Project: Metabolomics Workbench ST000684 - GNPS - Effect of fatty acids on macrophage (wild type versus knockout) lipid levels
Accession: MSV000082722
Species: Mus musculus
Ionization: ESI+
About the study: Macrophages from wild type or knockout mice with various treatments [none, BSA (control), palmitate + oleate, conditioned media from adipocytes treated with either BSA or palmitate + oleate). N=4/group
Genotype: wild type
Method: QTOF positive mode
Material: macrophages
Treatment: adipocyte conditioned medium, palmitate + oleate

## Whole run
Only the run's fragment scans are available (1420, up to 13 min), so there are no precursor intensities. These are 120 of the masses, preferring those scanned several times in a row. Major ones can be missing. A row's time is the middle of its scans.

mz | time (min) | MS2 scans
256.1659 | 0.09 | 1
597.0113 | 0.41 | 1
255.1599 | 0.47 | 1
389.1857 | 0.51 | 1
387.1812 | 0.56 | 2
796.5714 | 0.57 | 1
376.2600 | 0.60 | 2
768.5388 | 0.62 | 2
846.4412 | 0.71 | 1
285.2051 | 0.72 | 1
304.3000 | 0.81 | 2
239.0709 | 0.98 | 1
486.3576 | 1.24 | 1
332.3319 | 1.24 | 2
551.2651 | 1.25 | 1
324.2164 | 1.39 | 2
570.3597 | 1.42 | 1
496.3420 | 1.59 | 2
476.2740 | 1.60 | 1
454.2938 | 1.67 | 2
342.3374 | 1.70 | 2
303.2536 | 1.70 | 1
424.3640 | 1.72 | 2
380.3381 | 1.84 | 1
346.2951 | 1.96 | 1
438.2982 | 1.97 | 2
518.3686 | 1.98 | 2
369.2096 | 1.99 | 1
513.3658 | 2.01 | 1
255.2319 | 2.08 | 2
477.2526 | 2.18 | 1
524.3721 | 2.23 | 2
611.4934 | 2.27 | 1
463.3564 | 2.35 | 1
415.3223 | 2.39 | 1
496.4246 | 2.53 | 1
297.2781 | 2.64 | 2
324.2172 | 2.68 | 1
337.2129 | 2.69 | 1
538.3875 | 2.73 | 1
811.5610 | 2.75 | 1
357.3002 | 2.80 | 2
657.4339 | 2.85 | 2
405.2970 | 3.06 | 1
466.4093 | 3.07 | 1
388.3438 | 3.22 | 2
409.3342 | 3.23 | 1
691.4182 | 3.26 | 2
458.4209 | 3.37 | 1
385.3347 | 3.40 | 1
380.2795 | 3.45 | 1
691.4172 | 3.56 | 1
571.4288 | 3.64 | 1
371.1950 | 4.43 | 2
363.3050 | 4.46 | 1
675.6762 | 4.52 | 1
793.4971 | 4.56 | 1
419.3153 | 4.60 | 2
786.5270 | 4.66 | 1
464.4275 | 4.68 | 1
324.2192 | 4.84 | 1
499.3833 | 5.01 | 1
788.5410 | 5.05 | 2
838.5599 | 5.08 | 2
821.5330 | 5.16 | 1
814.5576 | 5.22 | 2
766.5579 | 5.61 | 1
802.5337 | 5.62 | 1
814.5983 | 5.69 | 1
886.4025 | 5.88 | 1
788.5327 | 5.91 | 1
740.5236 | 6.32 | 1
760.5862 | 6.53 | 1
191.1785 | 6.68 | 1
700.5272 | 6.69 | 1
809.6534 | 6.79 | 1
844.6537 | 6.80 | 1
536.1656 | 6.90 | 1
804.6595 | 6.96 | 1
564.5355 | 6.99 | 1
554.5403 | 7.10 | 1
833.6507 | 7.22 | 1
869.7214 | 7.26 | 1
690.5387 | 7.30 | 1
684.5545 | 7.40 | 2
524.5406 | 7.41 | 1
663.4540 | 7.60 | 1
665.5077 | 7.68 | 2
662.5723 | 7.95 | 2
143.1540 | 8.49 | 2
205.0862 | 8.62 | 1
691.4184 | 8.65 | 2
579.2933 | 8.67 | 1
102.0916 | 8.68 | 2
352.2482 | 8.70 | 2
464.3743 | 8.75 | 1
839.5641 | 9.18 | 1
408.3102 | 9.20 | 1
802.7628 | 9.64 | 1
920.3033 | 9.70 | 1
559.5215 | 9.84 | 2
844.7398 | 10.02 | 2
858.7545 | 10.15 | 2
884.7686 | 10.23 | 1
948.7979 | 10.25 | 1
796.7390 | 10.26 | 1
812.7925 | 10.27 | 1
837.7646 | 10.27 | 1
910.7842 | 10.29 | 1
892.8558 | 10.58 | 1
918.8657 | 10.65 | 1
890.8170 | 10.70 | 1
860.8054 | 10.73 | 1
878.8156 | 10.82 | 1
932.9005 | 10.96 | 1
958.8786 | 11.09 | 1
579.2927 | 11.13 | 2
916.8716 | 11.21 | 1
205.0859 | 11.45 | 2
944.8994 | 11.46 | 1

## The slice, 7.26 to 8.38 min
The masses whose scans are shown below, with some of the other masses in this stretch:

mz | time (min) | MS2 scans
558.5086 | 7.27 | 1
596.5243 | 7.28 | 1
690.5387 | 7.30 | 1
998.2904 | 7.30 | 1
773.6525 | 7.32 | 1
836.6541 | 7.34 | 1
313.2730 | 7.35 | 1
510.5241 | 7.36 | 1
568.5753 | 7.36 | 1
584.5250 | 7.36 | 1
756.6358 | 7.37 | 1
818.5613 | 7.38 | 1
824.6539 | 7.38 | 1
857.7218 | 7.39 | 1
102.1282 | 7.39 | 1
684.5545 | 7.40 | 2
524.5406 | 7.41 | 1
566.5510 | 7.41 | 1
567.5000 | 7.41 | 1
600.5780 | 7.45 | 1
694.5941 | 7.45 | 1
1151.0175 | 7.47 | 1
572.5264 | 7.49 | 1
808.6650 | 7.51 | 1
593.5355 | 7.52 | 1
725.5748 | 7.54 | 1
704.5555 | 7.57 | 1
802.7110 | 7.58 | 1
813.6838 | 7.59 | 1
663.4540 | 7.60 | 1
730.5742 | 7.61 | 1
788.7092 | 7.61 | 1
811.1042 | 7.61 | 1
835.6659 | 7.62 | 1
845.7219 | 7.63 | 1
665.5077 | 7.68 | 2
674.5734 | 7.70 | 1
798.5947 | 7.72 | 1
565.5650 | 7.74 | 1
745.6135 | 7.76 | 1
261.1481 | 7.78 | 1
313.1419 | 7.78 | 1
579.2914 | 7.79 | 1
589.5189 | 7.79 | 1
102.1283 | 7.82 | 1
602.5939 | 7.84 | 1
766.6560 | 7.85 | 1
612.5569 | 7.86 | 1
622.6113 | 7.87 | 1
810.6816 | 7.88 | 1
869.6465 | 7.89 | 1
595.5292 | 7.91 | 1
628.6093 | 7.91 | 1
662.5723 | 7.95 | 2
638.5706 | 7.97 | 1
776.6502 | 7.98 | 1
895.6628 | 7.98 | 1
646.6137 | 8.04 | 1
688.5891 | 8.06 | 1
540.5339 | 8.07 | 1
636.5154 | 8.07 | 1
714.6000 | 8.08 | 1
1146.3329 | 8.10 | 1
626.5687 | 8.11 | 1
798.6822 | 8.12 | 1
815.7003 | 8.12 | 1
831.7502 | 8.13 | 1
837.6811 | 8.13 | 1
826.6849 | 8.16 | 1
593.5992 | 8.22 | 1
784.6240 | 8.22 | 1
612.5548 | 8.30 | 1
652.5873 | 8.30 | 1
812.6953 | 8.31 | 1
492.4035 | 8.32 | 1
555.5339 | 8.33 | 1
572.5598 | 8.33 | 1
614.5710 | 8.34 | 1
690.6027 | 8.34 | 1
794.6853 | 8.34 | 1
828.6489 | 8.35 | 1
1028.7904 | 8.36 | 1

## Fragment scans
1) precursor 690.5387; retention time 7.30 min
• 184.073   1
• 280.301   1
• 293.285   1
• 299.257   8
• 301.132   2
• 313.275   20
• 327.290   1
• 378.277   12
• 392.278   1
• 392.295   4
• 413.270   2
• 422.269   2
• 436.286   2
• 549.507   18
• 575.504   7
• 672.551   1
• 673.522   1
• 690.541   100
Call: Ion C38H77NO7P+, likely [M+H]+ of C38H76NO7P; structure open. A better scan would help confirm this. (p = 0.77).
Fragment ions:
- 690.541 precursor
- 575.504 C37H67O4+
- 327.290 C20H39O3+
- 313.275 C19H37O3+
- 299.257 C18H35O3+
- 293.285 C20H37O+
- 280.301 C19H38N+
- 184.073 C5H15NO4P+

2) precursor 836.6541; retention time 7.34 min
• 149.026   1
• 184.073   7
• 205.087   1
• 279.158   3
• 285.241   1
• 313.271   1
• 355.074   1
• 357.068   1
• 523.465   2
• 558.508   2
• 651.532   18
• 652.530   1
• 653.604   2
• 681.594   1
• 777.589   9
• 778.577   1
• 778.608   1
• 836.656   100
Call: Best ion formula, uncertain: C47H92NNaO7P+. Another ion of the same compound would help confirm this. (p = 0.54).
Fragment ions:
- 836.656 precursor
- 652.530 C35H75NO7P+
- 651.532 C36H76O7P+
- 285.241 C17H33O3+
- 205.087 C12H13O3+

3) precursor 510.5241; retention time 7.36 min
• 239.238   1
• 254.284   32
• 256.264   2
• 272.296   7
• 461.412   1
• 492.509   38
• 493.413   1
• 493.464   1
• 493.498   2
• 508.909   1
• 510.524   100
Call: Ion C33H68NO2+, likely [M+H]+ of C33H67NO2; structure open. (p = 0.97).
Chance of each structure for C33H67NO2 [M+H]+:
- 0.18 N-[(2R)-2-hydroxyheptadecyl]hexadecanamide, CCCCCCCCCCCCCCCC(=O)NCC(O)CCCCCCCCCCCCCCC
- 0.10 CCCCCCCCCCCCCCCC(=O)NC(C)C(O)CCCCCCCCCCCCCC (in silico)
- 0.72 not listed
Fragment ions:
- 510.524 precursor
- 493.498 C33H65O2+
- 272.296 C17H38NO+
- 256.264 C16H34NO+
- 254.284 C17H36N+

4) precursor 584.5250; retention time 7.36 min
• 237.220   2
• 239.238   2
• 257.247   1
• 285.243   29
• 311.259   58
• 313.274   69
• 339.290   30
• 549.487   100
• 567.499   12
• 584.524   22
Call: Level 3: DG 32:1 | C35H66O5 | [M+NH4]+.
Fragment ions:
- 584.524 precursor
- 567.499 C35H67O5+
- 549.487 C35H65O4+
- 339.290 C21H39O3+
- 313.274 C19H37O3+
- 311.259 C19H35O3+
- 285.243 C17H33O3+

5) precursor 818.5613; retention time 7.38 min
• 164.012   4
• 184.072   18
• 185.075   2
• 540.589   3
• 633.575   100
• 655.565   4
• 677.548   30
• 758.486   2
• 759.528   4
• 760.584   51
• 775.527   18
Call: Best ion formula, uncertain: C45H82NNaO8P+. (p = 0.78). Class: Glycerophospholipids. A better scan would help confirm this.
Fragment ions:
- 775.527 C43H77NaO8P+

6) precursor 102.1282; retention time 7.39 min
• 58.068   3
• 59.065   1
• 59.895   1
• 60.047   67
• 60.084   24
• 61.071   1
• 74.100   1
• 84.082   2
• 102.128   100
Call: Best ion formula, uncertain: C6H16N+.

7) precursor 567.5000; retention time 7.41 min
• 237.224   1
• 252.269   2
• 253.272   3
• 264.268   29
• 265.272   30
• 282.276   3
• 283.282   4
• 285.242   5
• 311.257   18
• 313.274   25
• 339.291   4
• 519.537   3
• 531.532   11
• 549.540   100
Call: Comes out with scan 4, and the two masses fit one molecule, C35H66O5, as [M+NH4]+ there and [M+H]+ here. So this ion is probably C35H67O5+.

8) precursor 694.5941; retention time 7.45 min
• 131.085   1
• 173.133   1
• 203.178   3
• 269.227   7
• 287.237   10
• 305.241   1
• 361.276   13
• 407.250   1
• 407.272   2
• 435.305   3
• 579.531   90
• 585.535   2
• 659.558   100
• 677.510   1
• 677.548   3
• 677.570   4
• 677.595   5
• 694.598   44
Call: Best ion formula, uncertain: C42H80NO6+.
Fragment ions:
- 694.598 precursor
- 677.570 C42H77O6+
- 659.558 C42H75O5+
- 579.531 C37H71O4+
- 287.237 C20H31O+
- 269.227 C20H29+

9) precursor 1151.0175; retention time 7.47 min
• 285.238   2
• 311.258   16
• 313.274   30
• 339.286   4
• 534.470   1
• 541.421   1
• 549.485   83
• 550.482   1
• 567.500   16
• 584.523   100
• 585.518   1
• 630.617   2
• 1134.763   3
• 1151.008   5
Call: Composition C70H136NO10+; not identified further. Another ion of the same compound would help confirm this. Much of the strong signal is not assigned to this ion.

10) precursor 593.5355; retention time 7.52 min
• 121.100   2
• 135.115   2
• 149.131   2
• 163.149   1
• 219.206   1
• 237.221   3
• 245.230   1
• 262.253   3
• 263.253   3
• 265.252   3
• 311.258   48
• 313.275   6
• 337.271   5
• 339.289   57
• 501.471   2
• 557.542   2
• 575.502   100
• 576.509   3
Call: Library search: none. Candidate ion formulas, none certain: C35H69N4O3+, score 0.67. Top candidate: [M+H]+ of C35H68N4O3. Assuming C35H69N4O3+: fragment formulas: 339.289 C21H39O3+, 313.275 C19H37O3+, 311.258 C19H35O3+.

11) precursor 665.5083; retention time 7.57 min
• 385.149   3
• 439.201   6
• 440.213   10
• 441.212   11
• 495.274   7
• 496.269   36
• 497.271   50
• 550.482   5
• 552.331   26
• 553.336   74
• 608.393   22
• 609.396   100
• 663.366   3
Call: Best ion formula, uncertain: C41H70NaO5+. Another ion of the same compound would help confirm this.

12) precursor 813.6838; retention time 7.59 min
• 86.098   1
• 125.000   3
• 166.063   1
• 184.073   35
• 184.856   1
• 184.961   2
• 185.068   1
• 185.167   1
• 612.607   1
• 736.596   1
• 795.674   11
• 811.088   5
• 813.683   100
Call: sphingomyelin; SM 42:2;O2; C47H93N2O6P; [M+H]+. Sum composition; the individual chains are not resolved.
Fragment ions:
- 813.683 precursor
- 795.674 C47H92N2O5P+
- 184.073 C5H15NO4P+
- 125.000 C2H6O4P+

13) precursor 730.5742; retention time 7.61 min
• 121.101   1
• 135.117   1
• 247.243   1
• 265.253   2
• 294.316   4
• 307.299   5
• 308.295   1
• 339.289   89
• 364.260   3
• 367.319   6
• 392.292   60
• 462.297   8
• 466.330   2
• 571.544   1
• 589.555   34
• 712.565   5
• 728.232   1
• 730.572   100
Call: Tentatively the lipid PE O-36:2 (C41H80NO7P, [M+H]+). (p = 0.55).
Fragment ions:
- 730.572 precursor
- 712.565 C41H79NO6P+
- 589.555 C39H73O3+
- 462.297 C23H45NO6P+
- 367.319 C23H43O3+
- 339.289 C21H39O3+
- 307.299 C21H39O+
- 294.316 C20H40N+

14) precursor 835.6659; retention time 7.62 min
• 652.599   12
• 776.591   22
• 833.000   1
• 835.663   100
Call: Elutes with scan 12, and the two masses fit one molecule, C47H93N2O6P, as [M+H]+ there and [M+Na]+ here. Probably SM 42:2;O2, C47H93N2O6P, as [M+Na]+. (p = 0.82).
Fragment ions:
- 835.663 precursor
- 776.591 C44H84NNaO6P+

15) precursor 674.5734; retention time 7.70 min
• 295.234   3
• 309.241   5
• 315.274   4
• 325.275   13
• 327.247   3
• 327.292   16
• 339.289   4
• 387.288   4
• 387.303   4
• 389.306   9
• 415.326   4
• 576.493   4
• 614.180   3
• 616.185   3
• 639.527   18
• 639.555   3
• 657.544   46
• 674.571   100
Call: Best ion formula, uncertain: C42H76NO5+. (p = 0.82). Class: Glycerolipids.
Fragment ions:
- 674.571 precursor
- 657.544 C42H73O5+
- 389.306 C25H41O3+
- 387.288 C25H39O3+
- 339.289 C21H39O3+
- 327.292 C23H37N+•
- 325.275 C20H37O3+
- 309.241 C19H33O3+

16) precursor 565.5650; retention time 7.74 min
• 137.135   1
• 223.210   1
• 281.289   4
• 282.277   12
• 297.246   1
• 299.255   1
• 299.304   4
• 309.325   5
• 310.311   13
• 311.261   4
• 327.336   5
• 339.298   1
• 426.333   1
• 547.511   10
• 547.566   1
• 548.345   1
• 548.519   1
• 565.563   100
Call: Best ion formula, uncertain: C36H73N2O2+.

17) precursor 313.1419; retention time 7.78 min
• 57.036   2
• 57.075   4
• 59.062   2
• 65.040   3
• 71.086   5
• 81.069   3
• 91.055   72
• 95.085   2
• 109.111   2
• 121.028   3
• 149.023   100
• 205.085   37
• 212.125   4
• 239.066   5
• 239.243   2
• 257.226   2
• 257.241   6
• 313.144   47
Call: [M+H]+ of C19H20O4; probably Benzyl butyl phthalate, CCCCOC(=O)c1ccccc1C(=O)OCc1ccccc1 or a near isomer. (p = 0.80). Class: Benzene and substituted derivatives.
Chance of each structure for C19H20O4 [M+H]+:
- 0.45 Benzyl butyl phthalate, CCCCOC(=O)c1ccccc1C(=O)OCc1ccccc1
- 0.55 not listed
Fragment ions:
- 313.144 precursor
- 205.085 C12H13O3+
- 149.023 C8H5O3+
- 91.055 C7H7+
- 71.086 C5H11+

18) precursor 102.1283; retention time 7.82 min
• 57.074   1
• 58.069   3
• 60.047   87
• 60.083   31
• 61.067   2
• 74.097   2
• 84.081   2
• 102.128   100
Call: Best ion formula, uncertain: C6H16N+. Much of the strong signal is not assigned to this ion.

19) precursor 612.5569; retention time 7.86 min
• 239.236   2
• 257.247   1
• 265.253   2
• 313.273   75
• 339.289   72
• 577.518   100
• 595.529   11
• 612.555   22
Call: Fragments are those of a diacylglycerol. Mass fits DG 16:0_18:1, C37H70O5, as [M+NH4]+. Chain lengths come from the fragments; sn-positions and double-bond positions are open.
Fragment ions:
- 612.555 precursor
- 595.529 C37H71O5+
- 577.518 C37H69O4+
- 339.289 C21H39O3+
- 313.273 C19H37O3+

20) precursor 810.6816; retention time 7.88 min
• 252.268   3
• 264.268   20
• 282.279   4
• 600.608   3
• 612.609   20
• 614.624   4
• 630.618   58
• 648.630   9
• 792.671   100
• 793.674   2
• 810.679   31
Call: Tentatively the lipid HexCer 42:2;O2 (C48H91NO8, [M+H]+). (p = 0.55).
Fragment ions:
- 810.679 precursor
- 792.671 C48H90NO7+
- 648.630 C42H82NO3+
- 630.618 C42H80NO2+
- 612.609 C42H78NO+
- 264.268 C18H34N+

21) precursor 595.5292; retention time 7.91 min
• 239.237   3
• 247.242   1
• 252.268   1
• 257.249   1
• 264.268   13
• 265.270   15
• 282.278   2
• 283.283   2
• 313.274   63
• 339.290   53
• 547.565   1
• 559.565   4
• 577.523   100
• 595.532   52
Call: Elutes with scan 19, and the two masses fit one molecule, C37H70O5, as [M+NH4]+ there and [M+H]+ here. So this ion is probably C37H71O5+.

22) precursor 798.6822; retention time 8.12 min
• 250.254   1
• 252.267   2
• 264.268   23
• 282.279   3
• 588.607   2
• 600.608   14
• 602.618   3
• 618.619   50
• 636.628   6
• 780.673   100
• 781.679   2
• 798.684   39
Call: Ion C47H92NO8+, likely [M+H]+ of C47H91NO8; structure open. (p = 1.00). Class: Sphingolipids.
Fragment ions:
- 798.684 precursor
- 780.673 C47H90NO7+
- 636.628 C41H82NO3+
- 618.619 C41H80NO2+
- 600.608 C41H78NO+
- 264.268 C18H34N+

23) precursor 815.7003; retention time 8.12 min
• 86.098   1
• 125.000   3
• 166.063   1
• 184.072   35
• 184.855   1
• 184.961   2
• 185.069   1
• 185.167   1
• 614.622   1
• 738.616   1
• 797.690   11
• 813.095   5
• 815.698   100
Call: Level 3: SM 42:1;O2 | C47H95N2O6P | [M+H]+.
Fragment ions:
- 815.698 precursor
- 797.690 C47H94N2O5P+
- 184.072 C5H15NO4P+
- 125.000 C2H6O4P+

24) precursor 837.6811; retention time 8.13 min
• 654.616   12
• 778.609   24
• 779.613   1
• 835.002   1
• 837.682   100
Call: Appears at about the same time as scan 23, and together they fit one molecule, C47H95N2O6P, as [M+H]+ there and [M+Na]+ here. [M+Na]+ of SM 42:1;O2, C47H95N2O6P. (p = 0.94).
Fragment ions:
- 837.682 precursor
- 778.609 C44H86NNaO6P+

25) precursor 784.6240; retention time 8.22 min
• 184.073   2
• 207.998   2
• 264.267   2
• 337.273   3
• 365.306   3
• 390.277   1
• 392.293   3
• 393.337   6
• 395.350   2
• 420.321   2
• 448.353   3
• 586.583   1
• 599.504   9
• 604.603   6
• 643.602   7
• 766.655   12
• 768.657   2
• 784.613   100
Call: Composition C45H87NO7P+; not identified further. (p = 0.93). Class: Glycerophospholipids.
Fragment ions:
- 784.613 precursor
- 643.602 C43H79O3+
- 604.603 C40H78NO2+
- 448.353 C24H51NO4P+
- 420.321 C22H47NO4P+
- 395.350 C25H47O3+
- 393.337 C25H45O3+
- 365.306 C23H41O3+
- 337.273 C21H37O3+
- 264.267 C18H34N+
- 184.073 C5H15NO4P+

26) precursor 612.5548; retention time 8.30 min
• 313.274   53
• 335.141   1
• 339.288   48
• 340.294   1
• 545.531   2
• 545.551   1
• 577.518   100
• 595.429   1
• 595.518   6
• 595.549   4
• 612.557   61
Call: DG 16:0_18:1, C37H70O5, [M+NH4]+; diacylglycerol by its class-specific fragments. Double-bond positions are not determined.
Fragment ions:
- 612.557 precursor
- 577.518 C37H69O4+
- 339.288 C21H39O3+
- 313.274 C19H37O3+

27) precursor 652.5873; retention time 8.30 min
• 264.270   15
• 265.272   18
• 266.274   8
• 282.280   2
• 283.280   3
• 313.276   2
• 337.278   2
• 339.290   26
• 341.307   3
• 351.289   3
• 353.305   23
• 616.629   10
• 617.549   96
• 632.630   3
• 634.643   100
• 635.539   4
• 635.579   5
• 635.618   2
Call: Level 3: DG 18:1_19:1 | C40H74O5 | [M+NH4]+.
Fragment ions:
- 617.549 C40H73O4+
- 353.305 C22H41O3+
- 339.290 C21H39O3+

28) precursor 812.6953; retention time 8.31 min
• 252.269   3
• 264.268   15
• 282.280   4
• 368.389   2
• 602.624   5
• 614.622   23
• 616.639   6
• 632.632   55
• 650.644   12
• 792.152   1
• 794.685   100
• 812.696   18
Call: Ion C48H94NO8+, likely [M+H]+ of C48H93NO8; structure open. (p = 1.00). Class: Sphingolipids.
Fragment ions:
- 812.696 precursor
- 794.685 C48H92NO7+
- 650.644 C42H84NO3+
- 632.632 C42H82NO2+
- 616.639 C42H82NO+
- 614.622 C42H80NO+
- 602.624 C41H80NO+
- 282.280 C18H36NO+
- 264.268 C18H34N+

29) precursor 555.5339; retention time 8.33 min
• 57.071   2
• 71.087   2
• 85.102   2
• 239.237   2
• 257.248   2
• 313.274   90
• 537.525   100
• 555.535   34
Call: Composition C35H71O4+; not identified further. (p = 1.00). Class: Glycerolipids.
Fragment ions:
- 555.535 precursor
- 537.525 C35H69O3+
- 313.274 C19H37O3+

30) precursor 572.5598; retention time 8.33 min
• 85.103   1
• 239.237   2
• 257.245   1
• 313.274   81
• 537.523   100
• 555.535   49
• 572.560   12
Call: Best ion formula, uncertain: C35H74NO4+.
Fragment ions:
- 572.560 precursor
- 555.535 C35H71O4+
- 537.523 C35H69O3+
- 313.274 C19H37O3+

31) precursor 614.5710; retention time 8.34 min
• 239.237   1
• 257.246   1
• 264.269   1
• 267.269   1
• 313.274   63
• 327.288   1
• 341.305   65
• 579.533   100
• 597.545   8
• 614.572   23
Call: DG 16:0_18:0, C37H72O5, [M+NH4]+; diacylglycerol by its class-specific fragments. The spectrum gives chain length, not branching or attachment site.
Fragment ions:
- 614.572 precursor
- 597.545 C37H73O5+
- 579.533 C37H71O4+
- 341.305 C21H41O3+
- 313.274 C19H37O3+

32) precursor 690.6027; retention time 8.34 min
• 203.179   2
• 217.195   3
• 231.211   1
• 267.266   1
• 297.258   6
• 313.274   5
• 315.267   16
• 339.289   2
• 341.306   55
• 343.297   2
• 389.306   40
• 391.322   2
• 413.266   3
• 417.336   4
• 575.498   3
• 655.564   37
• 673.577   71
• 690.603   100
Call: diacylglycerol; DG 18:0_22:4; C43H76O5; [M+NH4]+. Chain lengths come from the fragments; sn-positions and double-bond positions are open.
Fragment ions:
- 690.603 precursor
- 673.577 C43H77O5+
- 655.564 C43H75O4+
- 417.336 C27H45O3+
- 389.306 C25H41O3+
- 341.306 C21H41O3+
- 315.267 C22H35O+
- 313.274 C19H37O3+
- 297.258 C22H33+

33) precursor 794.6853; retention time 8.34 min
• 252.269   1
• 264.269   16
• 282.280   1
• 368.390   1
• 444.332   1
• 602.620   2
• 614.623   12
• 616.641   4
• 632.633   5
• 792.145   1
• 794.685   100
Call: Elutes with scan 28, and the two masses fit one molecule, C48H93NO8, as [M+H]+ there and [M+H-H2O]+ here. The ion is then C48H92NO7+.
Fragment ions:
- 794.685 precursor
- 632.633 C42H82NO2+
- 616.641 C42H82NO+
- 614.623 C42H80NO+
- 602.620 C41H80NO+
- 368.390 C24H50NO+
- 282.280 C18H36NO+
- 264.269 C18H34N+
- 252.269 C17H34N+

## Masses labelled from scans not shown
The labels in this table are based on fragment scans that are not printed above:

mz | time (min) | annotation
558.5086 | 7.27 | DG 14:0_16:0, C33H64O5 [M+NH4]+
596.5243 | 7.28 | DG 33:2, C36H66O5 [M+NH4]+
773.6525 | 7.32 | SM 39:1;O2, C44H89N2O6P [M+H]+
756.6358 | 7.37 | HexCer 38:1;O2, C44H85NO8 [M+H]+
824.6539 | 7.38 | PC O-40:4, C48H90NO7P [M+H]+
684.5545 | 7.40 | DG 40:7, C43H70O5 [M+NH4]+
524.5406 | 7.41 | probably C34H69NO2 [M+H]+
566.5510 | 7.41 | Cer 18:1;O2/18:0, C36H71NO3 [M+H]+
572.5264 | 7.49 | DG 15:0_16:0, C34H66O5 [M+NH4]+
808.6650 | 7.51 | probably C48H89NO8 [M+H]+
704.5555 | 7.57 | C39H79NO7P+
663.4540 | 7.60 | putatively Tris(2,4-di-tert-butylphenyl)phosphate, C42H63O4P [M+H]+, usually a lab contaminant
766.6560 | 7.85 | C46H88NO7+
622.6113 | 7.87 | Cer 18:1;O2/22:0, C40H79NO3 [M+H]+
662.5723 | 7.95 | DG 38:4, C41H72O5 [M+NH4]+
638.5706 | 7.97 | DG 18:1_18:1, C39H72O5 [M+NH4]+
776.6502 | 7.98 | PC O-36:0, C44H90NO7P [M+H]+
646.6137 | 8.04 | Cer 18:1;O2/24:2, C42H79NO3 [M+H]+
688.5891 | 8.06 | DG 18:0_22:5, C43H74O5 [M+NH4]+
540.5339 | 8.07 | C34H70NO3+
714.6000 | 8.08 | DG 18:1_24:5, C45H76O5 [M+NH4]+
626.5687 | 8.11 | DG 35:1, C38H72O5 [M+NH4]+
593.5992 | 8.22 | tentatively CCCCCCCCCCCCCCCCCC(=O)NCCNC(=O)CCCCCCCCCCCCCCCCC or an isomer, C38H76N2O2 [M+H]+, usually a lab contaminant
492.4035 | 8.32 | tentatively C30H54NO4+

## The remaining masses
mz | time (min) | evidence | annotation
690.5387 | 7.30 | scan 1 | probably C38H76NO7P [M+H]+
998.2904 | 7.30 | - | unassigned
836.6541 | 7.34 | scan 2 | tentatively C47H92NNaO7P+
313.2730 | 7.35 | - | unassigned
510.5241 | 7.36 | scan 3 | probably C33H67NO2 [M+H]+
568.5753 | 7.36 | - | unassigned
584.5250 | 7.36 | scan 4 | DG 32:1, C35H66O5 [M+NH4]+
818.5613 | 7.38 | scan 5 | tentatively C45H82NNaO8P+
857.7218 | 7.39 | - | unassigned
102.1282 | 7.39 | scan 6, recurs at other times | tentatively C6H16N+ (perhaps background, or a peak's tail)
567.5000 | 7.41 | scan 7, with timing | probably [M+H]+ of the molecule that gives 584.5250 (DG 32:1)
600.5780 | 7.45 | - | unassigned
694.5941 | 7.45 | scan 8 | tentatively C42H80NO6+
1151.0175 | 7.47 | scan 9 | probably C70H136NO10+ (the spectrum may be mixed)
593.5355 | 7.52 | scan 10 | unassigned
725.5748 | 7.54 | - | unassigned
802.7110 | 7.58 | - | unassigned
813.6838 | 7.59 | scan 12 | SM 42:2;O2, C47H93N2O6P [M+H]+
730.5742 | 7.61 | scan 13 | tentatively PE O-36:2, C41H80NO7P [M+H]+
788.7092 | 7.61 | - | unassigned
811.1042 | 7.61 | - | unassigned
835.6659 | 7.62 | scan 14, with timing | probably [M+Na]+ of the molecule that gives 813.6838 (SM 42:2;O2)
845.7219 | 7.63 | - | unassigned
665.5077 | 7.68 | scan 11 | tentatively C41H70NaO5+
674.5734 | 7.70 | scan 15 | tentatively C42H76NO5+
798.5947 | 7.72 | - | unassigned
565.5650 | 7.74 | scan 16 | tentatively C36H73N2O2+
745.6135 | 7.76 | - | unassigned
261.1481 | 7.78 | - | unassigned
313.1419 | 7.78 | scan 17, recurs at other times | likely Benzyl butyl phthalate or an isomer, C19H20O4 [M+H]+, usually a lab contaminant (perhaps background, or a peak's tail)
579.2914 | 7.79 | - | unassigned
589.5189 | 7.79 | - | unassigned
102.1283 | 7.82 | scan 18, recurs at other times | tentatively C6H16N+ (the spectrum may be mixed) (perhaps background, or a peak's tail)
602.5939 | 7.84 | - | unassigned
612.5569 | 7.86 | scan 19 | DG 16:0_18:1, C37H70O5 [M+NH4]+
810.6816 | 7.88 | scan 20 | tentatively HexCer 42:2;O2, C48H91NO8 [M+H]+
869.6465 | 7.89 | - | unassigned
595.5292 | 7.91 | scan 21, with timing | probably [M+H]+ of the molecule that gives 612.5569 (DG 16:0_18:1)
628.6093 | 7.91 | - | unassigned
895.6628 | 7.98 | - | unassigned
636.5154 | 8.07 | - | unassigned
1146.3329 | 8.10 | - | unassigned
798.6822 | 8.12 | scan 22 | probably C47H91NO8 [M+H]+
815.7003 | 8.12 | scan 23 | SM 42:1;O2, C47H95N2O6P [M+H]+
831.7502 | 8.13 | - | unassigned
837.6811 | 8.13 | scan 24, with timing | probably [M+Na]+ of the molecule that gives 815.7003 (SM 42:1;O2)
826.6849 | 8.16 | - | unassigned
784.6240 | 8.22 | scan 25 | C45H87NO7P+
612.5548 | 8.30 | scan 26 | DG 16:0_18:1, C37H70O5 [M+NH4]+
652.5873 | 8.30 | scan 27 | DG 18:1_19:1, C40H74O5 [M+NH4]+
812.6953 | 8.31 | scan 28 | probably C48H93NO8 [M+H]+
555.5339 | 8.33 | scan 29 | C35H71O4+
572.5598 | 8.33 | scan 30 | tentatively C35H74NO4+
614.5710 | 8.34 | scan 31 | DG 16:0_18:0, C37H72O5 [M+NH4]+
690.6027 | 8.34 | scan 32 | DG 18:0_22:4, C43H76O5 [M+NH4]+
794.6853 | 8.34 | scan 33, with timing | probably [M+H-H2O]+ of the molecule that gives 812.6953 (C48H93NO8)
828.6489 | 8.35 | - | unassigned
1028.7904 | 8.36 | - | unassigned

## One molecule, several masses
- At 7.36 min, 2 masses probably come from one molecule, DG 32:1 (C35H66O5): 584.5250 [M+NH4]+ and 567.5000 [M+H]+.
- At 7.59 min, 2 masses probably come from one molecule, SM 42:2;O2 (C47H93N2O6P): 813.6838 [M+H]+ and 835.6659 [M+Na]+.
- At 7.86 min, 2 masses probably come from one molecule, DG 16:0_18:1 (C37H70O5): 612.5569 [M+NH4]+ and 595.5292 [M+H]+.
- At 8.12 min, 2 masses probably come from one molecule, SM 42:1;O2 (C47H95N2O6P): 815.7003 [M+H]+ and 837.6811 [M+Na]+.
- At 8.31 min, 2 masses probably come from one molecule, C48H93NO8: 812.6953 [M+H]+ and 794.6853 [M+H-H2O]+.